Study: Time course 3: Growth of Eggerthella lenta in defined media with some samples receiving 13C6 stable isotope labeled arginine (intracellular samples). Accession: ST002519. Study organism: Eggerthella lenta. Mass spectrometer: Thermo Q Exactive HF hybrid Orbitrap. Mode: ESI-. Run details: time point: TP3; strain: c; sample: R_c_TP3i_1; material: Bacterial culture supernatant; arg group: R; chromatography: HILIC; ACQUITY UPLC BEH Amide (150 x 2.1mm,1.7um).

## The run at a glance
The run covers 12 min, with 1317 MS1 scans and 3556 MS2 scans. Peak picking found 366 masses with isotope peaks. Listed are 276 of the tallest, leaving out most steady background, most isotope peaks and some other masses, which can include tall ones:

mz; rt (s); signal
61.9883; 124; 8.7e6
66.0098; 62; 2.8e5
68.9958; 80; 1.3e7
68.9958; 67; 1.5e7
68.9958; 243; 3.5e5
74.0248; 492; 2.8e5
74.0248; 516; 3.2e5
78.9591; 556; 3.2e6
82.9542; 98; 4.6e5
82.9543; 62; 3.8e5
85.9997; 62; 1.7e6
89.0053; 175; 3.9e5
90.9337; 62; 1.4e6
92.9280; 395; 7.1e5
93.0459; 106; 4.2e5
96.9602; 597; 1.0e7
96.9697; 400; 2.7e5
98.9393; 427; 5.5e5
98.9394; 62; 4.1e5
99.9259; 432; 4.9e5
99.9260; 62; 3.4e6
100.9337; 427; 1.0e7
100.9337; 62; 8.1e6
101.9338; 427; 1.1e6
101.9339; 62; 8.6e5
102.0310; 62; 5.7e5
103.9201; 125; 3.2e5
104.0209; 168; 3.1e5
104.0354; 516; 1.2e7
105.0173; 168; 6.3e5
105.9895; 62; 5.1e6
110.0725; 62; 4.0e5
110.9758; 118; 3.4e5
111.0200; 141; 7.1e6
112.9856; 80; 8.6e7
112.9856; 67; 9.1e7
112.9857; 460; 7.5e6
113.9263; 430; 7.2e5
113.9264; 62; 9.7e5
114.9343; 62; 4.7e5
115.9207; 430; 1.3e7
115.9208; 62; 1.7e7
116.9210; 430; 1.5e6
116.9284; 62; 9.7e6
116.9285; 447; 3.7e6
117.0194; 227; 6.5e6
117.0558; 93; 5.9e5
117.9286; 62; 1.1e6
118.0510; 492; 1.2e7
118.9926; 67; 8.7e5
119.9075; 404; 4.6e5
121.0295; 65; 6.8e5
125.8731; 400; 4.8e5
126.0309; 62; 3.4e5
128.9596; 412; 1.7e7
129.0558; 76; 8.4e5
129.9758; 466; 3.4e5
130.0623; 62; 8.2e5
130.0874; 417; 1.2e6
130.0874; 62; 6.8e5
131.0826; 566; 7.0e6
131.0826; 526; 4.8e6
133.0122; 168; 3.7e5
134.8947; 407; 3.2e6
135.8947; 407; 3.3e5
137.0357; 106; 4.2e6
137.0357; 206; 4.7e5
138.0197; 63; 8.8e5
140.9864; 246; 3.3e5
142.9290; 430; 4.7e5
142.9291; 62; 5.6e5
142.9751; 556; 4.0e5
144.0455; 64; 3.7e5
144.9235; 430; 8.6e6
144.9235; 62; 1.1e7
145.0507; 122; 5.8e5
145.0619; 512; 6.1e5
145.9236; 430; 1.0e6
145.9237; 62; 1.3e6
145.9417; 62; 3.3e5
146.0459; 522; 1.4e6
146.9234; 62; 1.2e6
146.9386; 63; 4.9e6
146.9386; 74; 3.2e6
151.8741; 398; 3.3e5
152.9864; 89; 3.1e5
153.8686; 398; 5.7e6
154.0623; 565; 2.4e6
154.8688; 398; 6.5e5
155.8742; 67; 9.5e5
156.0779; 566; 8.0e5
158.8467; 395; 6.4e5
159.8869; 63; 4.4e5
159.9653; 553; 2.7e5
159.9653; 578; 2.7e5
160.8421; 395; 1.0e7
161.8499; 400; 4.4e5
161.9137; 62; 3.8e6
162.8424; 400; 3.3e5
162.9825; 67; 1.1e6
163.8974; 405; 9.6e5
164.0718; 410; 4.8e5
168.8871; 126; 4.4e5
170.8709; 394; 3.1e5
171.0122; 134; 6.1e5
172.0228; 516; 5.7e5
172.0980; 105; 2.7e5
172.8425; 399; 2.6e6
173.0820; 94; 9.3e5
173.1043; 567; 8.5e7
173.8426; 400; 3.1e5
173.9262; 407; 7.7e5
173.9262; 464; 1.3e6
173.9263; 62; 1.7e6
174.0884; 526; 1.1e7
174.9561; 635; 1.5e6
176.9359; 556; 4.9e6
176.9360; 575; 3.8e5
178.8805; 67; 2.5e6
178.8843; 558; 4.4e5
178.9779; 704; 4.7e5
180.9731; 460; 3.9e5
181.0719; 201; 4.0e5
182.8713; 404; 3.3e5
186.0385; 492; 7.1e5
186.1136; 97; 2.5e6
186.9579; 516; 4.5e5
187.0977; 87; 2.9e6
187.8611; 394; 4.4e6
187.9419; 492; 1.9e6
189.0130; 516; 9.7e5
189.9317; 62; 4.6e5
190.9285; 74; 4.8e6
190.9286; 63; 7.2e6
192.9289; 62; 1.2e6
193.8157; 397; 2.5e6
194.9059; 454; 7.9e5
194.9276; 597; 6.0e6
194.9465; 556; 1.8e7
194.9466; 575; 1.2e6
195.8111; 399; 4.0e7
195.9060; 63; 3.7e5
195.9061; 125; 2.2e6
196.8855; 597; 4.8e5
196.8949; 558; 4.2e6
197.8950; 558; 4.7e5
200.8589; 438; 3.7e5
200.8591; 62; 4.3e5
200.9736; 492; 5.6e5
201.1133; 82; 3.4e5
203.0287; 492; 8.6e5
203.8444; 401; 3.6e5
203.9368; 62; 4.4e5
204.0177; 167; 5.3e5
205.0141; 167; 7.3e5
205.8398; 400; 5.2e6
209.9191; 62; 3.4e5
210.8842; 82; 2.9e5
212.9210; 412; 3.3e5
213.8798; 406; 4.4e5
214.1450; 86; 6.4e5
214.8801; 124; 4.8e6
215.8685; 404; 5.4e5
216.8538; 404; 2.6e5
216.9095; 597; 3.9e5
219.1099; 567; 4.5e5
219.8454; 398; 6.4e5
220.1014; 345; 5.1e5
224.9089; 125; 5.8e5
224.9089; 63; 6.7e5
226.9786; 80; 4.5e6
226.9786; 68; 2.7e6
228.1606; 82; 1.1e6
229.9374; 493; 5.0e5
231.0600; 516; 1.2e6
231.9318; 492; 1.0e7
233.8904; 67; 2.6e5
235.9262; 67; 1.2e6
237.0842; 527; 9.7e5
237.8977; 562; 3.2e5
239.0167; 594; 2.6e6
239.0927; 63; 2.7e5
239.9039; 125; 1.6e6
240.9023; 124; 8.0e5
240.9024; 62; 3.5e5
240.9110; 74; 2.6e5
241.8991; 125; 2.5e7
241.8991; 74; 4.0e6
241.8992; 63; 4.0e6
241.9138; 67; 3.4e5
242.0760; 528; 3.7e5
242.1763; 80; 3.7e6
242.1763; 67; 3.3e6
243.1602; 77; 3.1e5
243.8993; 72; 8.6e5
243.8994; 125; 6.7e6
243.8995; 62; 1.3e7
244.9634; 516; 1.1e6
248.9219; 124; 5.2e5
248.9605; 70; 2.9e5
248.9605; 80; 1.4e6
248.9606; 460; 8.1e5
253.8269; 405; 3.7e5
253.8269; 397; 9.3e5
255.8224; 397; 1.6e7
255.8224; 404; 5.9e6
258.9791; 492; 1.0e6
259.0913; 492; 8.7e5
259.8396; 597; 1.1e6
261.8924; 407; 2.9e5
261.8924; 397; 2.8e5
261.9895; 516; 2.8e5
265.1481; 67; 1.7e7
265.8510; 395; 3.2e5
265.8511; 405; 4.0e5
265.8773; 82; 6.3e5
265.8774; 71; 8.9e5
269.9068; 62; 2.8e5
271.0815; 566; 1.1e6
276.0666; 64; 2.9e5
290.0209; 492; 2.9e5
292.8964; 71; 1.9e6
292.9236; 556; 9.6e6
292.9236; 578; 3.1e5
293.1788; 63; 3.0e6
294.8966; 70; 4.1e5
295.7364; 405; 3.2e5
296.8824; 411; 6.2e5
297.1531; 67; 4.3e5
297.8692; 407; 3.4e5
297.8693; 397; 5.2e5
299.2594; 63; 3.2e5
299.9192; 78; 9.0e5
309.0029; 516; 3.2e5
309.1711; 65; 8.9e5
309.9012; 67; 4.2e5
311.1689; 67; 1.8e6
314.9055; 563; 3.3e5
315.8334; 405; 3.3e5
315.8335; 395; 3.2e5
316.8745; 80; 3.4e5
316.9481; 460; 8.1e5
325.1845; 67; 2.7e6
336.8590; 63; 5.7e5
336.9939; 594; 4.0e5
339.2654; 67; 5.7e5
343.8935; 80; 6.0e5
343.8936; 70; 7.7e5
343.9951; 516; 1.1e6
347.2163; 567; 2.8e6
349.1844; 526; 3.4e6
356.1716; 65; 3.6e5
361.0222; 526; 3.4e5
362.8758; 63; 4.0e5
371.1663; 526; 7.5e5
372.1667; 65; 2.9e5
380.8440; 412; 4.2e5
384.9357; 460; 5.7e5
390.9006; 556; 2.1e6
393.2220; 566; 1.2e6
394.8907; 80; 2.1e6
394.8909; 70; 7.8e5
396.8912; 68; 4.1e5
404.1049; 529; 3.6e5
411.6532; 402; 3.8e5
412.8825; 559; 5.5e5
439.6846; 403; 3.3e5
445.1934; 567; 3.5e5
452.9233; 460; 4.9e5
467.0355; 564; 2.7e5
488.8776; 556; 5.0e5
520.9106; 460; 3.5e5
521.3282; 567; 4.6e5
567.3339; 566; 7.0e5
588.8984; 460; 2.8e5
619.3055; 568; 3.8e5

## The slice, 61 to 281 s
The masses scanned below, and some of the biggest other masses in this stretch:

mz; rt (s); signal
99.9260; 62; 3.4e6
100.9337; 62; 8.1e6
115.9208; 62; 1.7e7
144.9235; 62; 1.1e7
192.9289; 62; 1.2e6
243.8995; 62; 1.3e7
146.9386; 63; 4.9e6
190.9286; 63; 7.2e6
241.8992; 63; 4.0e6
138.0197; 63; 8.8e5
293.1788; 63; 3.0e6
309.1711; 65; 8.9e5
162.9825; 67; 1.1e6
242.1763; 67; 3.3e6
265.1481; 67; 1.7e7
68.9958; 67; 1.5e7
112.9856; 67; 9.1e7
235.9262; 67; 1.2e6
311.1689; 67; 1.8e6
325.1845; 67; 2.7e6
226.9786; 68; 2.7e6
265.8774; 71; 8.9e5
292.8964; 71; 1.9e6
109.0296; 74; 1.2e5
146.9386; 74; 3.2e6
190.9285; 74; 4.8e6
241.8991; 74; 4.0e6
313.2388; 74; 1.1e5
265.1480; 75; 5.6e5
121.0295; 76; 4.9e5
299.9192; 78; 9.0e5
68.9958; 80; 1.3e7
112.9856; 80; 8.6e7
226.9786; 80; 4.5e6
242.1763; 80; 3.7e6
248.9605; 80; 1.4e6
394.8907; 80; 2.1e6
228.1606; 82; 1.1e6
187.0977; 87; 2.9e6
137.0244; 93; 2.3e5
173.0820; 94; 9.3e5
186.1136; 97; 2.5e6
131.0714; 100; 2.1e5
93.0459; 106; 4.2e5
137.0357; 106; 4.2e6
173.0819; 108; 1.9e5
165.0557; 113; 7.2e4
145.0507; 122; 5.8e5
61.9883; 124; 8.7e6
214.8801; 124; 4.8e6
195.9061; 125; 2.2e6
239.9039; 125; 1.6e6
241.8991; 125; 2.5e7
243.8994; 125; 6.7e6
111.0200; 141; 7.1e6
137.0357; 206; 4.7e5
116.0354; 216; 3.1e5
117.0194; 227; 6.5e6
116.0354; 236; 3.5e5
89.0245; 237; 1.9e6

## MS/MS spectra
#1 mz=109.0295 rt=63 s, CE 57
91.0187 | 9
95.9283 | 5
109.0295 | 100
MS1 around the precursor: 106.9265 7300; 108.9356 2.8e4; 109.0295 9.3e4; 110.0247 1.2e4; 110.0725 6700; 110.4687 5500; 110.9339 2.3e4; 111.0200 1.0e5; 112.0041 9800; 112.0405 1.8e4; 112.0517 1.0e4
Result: Likely formula C6H6O2 ([M-H]-, ion C6H5O2-).
Chance of each structure for C6H6O2 [M-H]-:
  Catechol, Oc1ccccc1O 16%
  5-hydroxycyclohexa-2,4-dien-1-one, O=C1C=CC=C(O)C1 3%
  not listed 81%

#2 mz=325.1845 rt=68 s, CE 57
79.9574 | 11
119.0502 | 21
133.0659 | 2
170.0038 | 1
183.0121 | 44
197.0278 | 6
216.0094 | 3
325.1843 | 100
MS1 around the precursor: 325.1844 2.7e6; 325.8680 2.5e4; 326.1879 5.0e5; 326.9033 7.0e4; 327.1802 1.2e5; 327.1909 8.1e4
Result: Likely formula C18H30O3S ([M-H]-, ion C18H29O3S-). Likely class: Benzene and substituted derivatives.
Peak assignments:
  m/z 325.1843 precursor
  m/z 197.0278 C9H9O3S-
  m/z 183.0121 C8H7O3S-
  m/z 133.0659 C9H9O-
  m/z 119.0502 C8H7O-
Chance of each structure for C18H30O3S [M-H]-:
  4-dodecan-3-ylbenzenesulfonic acid, CCCCCCCCCC(CC)c1ccc(S(=O)(=O)O)cc1 14%
  2-dodecan-3-ylbenzenesulfonic acid, CCCCCCCCCC(CC)c1ccccc1S(=O)(=O)O 5%
  4-dodecan-2-ylbenzenesulfonic acid, CCCCCCCCCCC(C)c1ccc(S(=O)(=O)O)cc1 5%
  not listed 76%

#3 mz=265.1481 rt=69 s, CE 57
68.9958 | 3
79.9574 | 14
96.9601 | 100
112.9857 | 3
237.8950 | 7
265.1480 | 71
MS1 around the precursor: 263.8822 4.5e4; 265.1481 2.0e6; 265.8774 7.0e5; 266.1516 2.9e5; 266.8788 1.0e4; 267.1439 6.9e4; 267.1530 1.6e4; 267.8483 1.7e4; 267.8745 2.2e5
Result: [M-H]- of C12H26O4S: Dodecyl sulfate, CCCCCCCCCCCCOS(=O)(=O)O, or an isomer much like it. Likely class: Organic sulfuric acids and derivatives.
Peak assignments:
  m/z 265.1480 precursor
  m/z 96.9601 HO4S-

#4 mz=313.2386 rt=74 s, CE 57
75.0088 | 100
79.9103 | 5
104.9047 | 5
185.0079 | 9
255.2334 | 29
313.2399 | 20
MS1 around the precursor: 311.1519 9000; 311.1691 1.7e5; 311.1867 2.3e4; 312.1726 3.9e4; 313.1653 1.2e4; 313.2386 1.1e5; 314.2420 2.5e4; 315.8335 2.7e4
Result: Ion formula C18H33O4-; adduct and structure open.
Peak assignments:
  m/z 313.2399 precursor
  m/z 255.2334 C16H31O2- (C2H2O2 lost)
  m/z 75.0088 C2H3O3-

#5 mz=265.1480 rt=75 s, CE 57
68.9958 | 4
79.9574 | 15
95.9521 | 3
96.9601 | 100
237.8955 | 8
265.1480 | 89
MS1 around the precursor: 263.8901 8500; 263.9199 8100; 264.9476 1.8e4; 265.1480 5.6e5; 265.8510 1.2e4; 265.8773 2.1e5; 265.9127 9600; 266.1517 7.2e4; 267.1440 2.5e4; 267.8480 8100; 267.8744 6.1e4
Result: [M-H]- of C12H26O4S: Dodecyl sulfate, CCCCCCCCCCCCOS(=O)(=O)O, or an isomer much like it. Likely class: Organic sulfuric acids and derivatives.
Peak assignments:
  m/z 265.1480 precursor
  m/z 96.9601 HO4S-

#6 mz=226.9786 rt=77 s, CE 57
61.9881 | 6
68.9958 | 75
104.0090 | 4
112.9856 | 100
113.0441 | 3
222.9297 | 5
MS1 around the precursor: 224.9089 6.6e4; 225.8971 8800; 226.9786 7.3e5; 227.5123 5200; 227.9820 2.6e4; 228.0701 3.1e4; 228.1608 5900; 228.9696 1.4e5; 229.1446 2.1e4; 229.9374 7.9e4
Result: Ion formula C4HF6O4-; adduct and structure open.
Peak assignments:
  m/z 112.9856 C2F3O2-
  m/z 68.9958 CF3-

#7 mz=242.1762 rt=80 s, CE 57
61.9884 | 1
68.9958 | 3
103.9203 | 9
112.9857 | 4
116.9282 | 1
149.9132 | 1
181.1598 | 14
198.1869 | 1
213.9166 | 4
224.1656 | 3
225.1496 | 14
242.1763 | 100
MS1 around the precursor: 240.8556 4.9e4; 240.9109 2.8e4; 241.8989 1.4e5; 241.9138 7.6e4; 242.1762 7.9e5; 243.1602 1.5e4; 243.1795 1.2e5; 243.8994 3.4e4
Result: Likely formula C13H25NO3 ([M-H]-, ion C13H24NO3-). Likely class: Fatty Acyls.
Peak assignments:
  m/z 242.1763 precursor
  m/z 225.1496 C13H21O3- (NH3 lost)
  m/z 224.1656 C13H22NO2- (H2O lost)
  m/z 198.1869 C12H24NO- (CO2 lost)
  m/z 181.1598 C12H21O- (CH3NO2 lost)
Chance of each structure for C13H25NO3 [M-H]-:
  13-amino-13-oxotridecanoic acid, NC(=O)CCCCCCCCCCCC(=O)O (in silico) 19%
  not listed 81%

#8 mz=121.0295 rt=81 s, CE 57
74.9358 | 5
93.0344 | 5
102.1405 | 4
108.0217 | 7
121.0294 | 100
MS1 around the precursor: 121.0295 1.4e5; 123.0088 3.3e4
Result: Likely formula C7H6O2 ([M-H]-, ion C7H5O2-).
Peak assignments:
  m/z 121.0294 precursor
  m/z 108.0217 C6H4O2-•
  m/z 93.0344 C6H5O- (CO lost)
Chance of each structure for C7H6O2 [M-H]-:
  2-Hydroxybenzaldehyde, O=Cc1ccccc1O 48%
  3-Hydroxybenzaldehyde, O=Cc1cccc(O)c1 5%
  not listed 47%

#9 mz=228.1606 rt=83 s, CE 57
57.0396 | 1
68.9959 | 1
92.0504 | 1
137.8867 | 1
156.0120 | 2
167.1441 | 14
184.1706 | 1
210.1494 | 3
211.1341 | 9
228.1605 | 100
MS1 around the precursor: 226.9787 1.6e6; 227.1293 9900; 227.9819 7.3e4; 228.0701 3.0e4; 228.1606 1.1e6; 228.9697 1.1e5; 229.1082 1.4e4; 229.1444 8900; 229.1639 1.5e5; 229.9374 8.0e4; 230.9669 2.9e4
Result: Likely formula C12H23NO3 ([M-H]-, ion C12H22NO3-). Likely class: Fatty Acyls.
Peak assignments:
  m/z 228.1605 precursor
  m/z 211.1341 C12H19O3- (NH3 lost)
  m/z 210.1494 C12H20NO2- (H2O lost)
  m/z 184.1706 C11H22NO- (CO2 lost)
  m/z 167.1441 C11H19O- (CH3NO2 lost)
  m/z 92.0504 C6H6N-
Chance of each structure for C12H23NO3 [M-H]-:
  12-amino-12-oxododecanoic acid, NC(=O)CCCCCCCCCCC(=O)O (in silico) 17%
  not listed 83%

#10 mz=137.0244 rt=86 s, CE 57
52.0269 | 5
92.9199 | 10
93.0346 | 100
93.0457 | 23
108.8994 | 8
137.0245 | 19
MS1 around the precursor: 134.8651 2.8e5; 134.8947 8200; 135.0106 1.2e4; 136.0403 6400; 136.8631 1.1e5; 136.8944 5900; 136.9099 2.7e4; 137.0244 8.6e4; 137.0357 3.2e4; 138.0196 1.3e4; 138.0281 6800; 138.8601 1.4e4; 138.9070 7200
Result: Ion formula C7H5O3-; adduct and structure open.
Peak assignments:
  m/z 137.0245 precursor
  m/z 93.0346 C6H5O- (CO2 lost)

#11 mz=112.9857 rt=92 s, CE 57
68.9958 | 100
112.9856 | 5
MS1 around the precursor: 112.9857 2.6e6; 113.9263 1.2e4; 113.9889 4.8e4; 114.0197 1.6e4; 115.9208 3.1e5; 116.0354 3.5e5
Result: [M-H]- of C2HF3O2, probably Trifluoroacetic acid, O=C(O)C(F)(F)F. Likely class: Carboxylic acids and derivatives. This scan alone may not settle the call.
Peak assignments:
  m/z 112.9856 precursor
  m/z 68.9958 CF3- (CO2 lost)
Chance of each structure for C2HF3O2 [M-H]-:
  Trifluoroacetic acid, O=C(O)C(F)(F)F 72%
  not listed 28%

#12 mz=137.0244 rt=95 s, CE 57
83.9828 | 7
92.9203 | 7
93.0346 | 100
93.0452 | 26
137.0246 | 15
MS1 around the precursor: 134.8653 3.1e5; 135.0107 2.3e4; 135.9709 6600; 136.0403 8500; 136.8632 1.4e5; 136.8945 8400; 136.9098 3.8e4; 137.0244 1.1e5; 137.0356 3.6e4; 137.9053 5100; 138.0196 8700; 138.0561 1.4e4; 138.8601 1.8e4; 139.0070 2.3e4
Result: Ion formula C7H5O3-; adduct and structure open.
Peak assignments:
  m/z 137.0246 precursor
  m/z 93.0346 C6H5O- (CO2 lost)

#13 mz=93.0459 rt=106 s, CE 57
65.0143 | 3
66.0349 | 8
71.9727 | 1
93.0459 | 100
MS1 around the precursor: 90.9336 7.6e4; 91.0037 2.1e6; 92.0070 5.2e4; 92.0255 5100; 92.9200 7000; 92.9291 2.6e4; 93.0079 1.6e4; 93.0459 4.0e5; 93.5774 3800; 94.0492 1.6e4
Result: Likely formula C5H6N2 ([M-H]-, ion C5H5N2-).
Peak assignments:
  m/z 93.0459 precursor
  m/z 66.0349 C4H4N- (HCN lost)
  m/z 65.0143 C3HN2- (C2H4 lost)

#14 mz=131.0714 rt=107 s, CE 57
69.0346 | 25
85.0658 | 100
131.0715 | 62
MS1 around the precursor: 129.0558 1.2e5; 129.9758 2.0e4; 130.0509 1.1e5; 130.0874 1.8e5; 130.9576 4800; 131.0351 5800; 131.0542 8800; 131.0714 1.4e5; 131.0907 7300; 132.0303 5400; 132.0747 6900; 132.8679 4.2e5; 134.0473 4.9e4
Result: Ion formula C6H11O3-; adduct and structure open. Likely class: Fatty Acyls.
Peak assignments:
  m/z 131.0715 precursor
  m/z 85.0658 C5H9O- (CH2O2 lost)
  m/z 69.0346 C4H5O- (C2H6O2 lost)

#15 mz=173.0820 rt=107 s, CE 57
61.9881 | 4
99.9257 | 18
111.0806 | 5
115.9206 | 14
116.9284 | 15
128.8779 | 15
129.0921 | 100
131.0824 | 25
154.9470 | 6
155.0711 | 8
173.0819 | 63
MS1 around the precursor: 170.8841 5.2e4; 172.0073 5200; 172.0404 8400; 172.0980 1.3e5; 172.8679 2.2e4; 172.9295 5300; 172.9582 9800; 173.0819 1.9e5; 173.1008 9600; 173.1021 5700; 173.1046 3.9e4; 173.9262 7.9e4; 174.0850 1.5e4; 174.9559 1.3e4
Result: Likely formula C8H14O4 ([M-H]-, ion C8H13O4-).
Peak assignments:
  m/z 173.0819 precursor
  m/z 155.0711 C8H11O3- (H2O lost)
  m/z 129.0921 C7H13O2- (CO2 lost)
Chance of each structure for C8H14O4 [M-H]-:
  2-Propylglutaric acid, CCCC(CCC(=O)O)C(=O)O 18%
  not listed 82%

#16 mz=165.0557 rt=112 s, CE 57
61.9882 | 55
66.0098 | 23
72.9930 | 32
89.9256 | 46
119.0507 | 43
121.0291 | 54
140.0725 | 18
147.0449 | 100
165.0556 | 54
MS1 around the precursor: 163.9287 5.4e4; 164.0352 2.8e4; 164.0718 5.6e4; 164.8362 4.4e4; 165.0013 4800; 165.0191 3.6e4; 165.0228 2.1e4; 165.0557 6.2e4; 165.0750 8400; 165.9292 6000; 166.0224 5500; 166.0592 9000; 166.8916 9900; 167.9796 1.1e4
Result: Ion formula C9H9O3-; adduct and structure open.
Peak assignments:
  m/z 165.0556 precursor
  m/z 147.0449 C9H7O2- (H2O lost)
  m/z 121.0291 C7H5O2- (C2H4O lost)
  m/z 119.0507 C8H7O- (CH2O2 lost)
  m/z 72.9930 C2HO3- (C7H8 lost)

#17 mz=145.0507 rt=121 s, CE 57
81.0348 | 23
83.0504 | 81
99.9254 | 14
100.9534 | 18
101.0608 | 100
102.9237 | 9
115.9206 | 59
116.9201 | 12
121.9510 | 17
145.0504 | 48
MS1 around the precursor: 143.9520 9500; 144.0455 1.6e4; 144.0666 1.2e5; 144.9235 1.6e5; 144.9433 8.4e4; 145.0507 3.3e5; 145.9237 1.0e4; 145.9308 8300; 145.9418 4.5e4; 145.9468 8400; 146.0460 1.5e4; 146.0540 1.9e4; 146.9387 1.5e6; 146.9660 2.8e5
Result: Ion formula C6H9O4-; adduct and structure open. Likely class: Fatty Acyls.
Peak assignments:
  m/z 145.0504 precursor
  m/z 101.0608 C5H9O2- (CO2 lost)
  m/z 83.0504 C5H7O- (CH2O3 lost)
  m/z 81.0348 C5H5O- (CH2O2 + H2O lost)

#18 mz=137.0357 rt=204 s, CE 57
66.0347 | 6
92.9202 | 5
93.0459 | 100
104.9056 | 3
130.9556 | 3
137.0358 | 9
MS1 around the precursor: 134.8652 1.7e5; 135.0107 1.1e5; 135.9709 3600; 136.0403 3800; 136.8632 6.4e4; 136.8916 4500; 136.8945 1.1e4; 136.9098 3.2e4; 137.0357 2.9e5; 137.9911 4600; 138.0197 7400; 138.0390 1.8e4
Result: Likely formula C6H6N2O2 ([M-H]-, ion C6H5N2O2-).
Peak assignments:
  m/z 137.0358 precursor
  m/z 93.0459 C5H5N2- (CO2 lost)
  m/z 66.0347 C4H4N- (C2HNO2 lost)
Chance of each structure for C6H6N2O2 [M-H]-:
  Urocanic acid, O=C(O)C=Cc1cnc[nH]1 12%
  2-aminonicotinic acid, Nc1ncccc1C(=O)O 6%
  2-(2H-pyrimidin-5-ylidene)acetic acid, O=C(O)C=C1C=NCN=C1 5%
  1H-1,4-diazepine-2-carboxylic acid, O=C(O)C1=CN=CC=CN1 4%
  not listed 73%

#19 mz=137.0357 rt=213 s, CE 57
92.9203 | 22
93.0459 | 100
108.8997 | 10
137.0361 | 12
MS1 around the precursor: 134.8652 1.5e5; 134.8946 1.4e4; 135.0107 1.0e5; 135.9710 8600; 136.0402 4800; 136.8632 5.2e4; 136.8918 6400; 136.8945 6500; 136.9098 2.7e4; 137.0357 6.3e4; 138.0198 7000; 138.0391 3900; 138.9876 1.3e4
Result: Likely formula C6H6N2O2 ([M-H]-, ion C6H5N2O2-).
Peak assignments:
  m/z 137.0361 precursor
  m/z 93.0459 C5H5N2- (CO2 lost)

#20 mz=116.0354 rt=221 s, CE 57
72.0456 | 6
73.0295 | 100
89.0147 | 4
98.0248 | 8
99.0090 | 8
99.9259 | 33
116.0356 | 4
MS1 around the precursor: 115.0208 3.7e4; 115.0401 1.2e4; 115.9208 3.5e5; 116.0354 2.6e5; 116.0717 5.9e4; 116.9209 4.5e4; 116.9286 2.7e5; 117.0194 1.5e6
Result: Ion formula C4H6NO3-; adduct and structure open.
Peak assignments:
  m/z 116.0356 precursor
  m/z 99.0090 C4H3O3- (NH3 lost)
  m/z 98.0248 C4H4NO2- (H2O lost)
  m/z 73.0295 C3H5O2- (HNCO lost)
  m/z 72.0456 C3H6NO- (CO2 lost)

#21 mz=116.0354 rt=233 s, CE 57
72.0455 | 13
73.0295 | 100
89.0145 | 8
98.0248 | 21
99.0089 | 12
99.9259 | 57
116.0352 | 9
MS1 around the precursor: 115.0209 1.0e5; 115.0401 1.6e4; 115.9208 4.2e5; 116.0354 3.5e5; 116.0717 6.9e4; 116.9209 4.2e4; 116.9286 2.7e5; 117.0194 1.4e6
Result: Ion formula C4H6NO3-; adduct and structure open.
Peak assignments:
  m/z 116.0352 precursor
  m/z 99.0089 C4H3O3- (NH3 lost)
  m/z 98.0248 C4H4NO2- (H2O lost)
  m/z 73.0295 C3H5O2- (HNCO lost)
  m/z 72.0455 C3H6NO- (CO2 lost)

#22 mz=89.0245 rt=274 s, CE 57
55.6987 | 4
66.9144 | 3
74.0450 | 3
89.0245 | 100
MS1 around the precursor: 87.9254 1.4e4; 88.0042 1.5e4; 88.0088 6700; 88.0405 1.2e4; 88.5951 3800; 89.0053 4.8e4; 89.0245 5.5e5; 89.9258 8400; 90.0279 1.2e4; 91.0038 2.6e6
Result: Ion formula C3H5O3-; adduct and structure open. This scan alone may not settle the call.

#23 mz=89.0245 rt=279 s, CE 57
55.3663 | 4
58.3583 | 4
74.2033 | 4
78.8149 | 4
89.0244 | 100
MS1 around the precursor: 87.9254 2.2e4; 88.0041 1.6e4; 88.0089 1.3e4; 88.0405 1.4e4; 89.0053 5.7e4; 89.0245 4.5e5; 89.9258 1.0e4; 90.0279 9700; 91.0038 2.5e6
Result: Best ion formula, uncertain: C3H5O3-. This scan alone may not settle the call.

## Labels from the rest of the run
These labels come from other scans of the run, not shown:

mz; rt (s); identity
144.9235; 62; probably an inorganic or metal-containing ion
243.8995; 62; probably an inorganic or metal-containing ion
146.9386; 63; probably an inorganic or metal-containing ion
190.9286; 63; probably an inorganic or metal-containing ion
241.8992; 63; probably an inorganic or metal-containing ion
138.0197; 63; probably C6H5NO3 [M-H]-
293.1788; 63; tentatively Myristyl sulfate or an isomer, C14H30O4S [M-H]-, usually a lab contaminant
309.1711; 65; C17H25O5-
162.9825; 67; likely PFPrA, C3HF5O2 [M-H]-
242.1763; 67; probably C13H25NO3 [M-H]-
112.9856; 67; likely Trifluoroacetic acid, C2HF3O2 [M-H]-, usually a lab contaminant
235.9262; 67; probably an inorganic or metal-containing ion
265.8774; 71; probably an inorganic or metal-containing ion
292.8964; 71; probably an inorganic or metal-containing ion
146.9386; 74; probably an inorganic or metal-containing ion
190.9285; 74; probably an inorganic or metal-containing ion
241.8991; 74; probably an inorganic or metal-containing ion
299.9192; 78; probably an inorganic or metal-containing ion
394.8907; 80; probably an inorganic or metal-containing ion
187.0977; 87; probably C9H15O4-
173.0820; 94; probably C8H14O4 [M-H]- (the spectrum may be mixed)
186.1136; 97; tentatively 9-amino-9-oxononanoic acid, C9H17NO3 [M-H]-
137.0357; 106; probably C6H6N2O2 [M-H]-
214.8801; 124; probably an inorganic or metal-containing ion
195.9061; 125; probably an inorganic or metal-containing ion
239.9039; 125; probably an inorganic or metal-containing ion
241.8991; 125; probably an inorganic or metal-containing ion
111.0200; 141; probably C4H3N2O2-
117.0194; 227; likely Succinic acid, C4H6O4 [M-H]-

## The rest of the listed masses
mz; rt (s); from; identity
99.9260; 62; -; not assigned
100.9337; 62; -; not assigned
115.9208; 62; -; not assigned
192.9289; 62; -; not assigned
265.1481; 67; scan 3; Dodecyl sulfate or an isomer, C12H26O4S [M-H]-, usually a lab contaminant
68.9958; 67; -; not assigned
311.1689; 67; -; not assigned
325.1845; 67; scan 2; probably C18H30O3S [M-H]-
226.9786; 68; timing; probably [2M-H]- of the molecule that gives 112.9856 (likely Trifluoroacetic acid), usually a lab contaminant
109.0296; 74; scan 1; probably C6H6O2 [M-H]-
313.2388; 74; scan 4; C18H33O4-
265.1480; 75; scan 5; Dodecyl sulfate or an isomer, C12H26O4S [M-H]-, usually a lab contaminant
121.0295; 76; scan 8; probably C7H6O2 [M-H]-
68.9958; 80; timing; probably an in-source fragment of the molecule that gives 112.9856 (likely Trifluoroacetic acid), usually a lab contaminant
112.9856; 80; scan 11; likely Trifluoroacetic acid, C2HF3O2 [M-H]-, usually a lab contaminant
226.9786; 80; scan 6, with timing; probably [2M-H]- of the molecule that gives 112.9856 (likely Trifluoroacetic acid), usually a lab contaminant
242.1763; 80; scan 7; probably C13H25NO3 [M-H]-
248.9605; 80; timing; probably [2M+Na-2H]- of the molecule that gives 112.9856 (likely Trifluoroacetic acid), usually a lab contaminant
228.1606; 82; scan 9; probably C12H23NO3 [M-H]-
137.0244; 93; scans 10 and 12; C7H5O3-
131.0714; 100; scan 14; C6H11O3-
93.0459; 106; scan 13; probably C5H6N2 [M-H]-
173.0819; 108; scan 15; probably C8H14O4 [M-H]-
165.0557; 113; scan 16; C9H9O3-
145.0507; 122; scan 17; C6H9O4-
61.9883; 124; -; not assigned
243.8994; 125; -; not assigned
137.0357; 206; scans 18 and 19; probably C6H6N2O2 [M-H]-
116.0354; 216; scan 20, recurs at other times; C4H6NO3- (perhaps background, or a peak's tail)
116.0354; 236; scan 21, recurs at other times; C4H6NO3- (perhaps background, or a peak's tail)
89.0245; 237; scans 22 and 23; probably C3H5O3-

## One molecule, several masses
- At 67 s, 2 masses probably come from one molecule, likely Trifluoroacetic acid (C2HF3O2), usually a lab contaminant: 112.9856 [M-H]- and 226.9786 [2M-H]-.
- At 80 s, 4 masses probably come from one molecule, likely Trifluoroacetic acid (C2HF3O2), usually a lab contaminant: 112.9856 [M-H]-, 226.9786 [2M-H]-, 248.9605 [2M+Na-2H]- and 68.9958 fragment.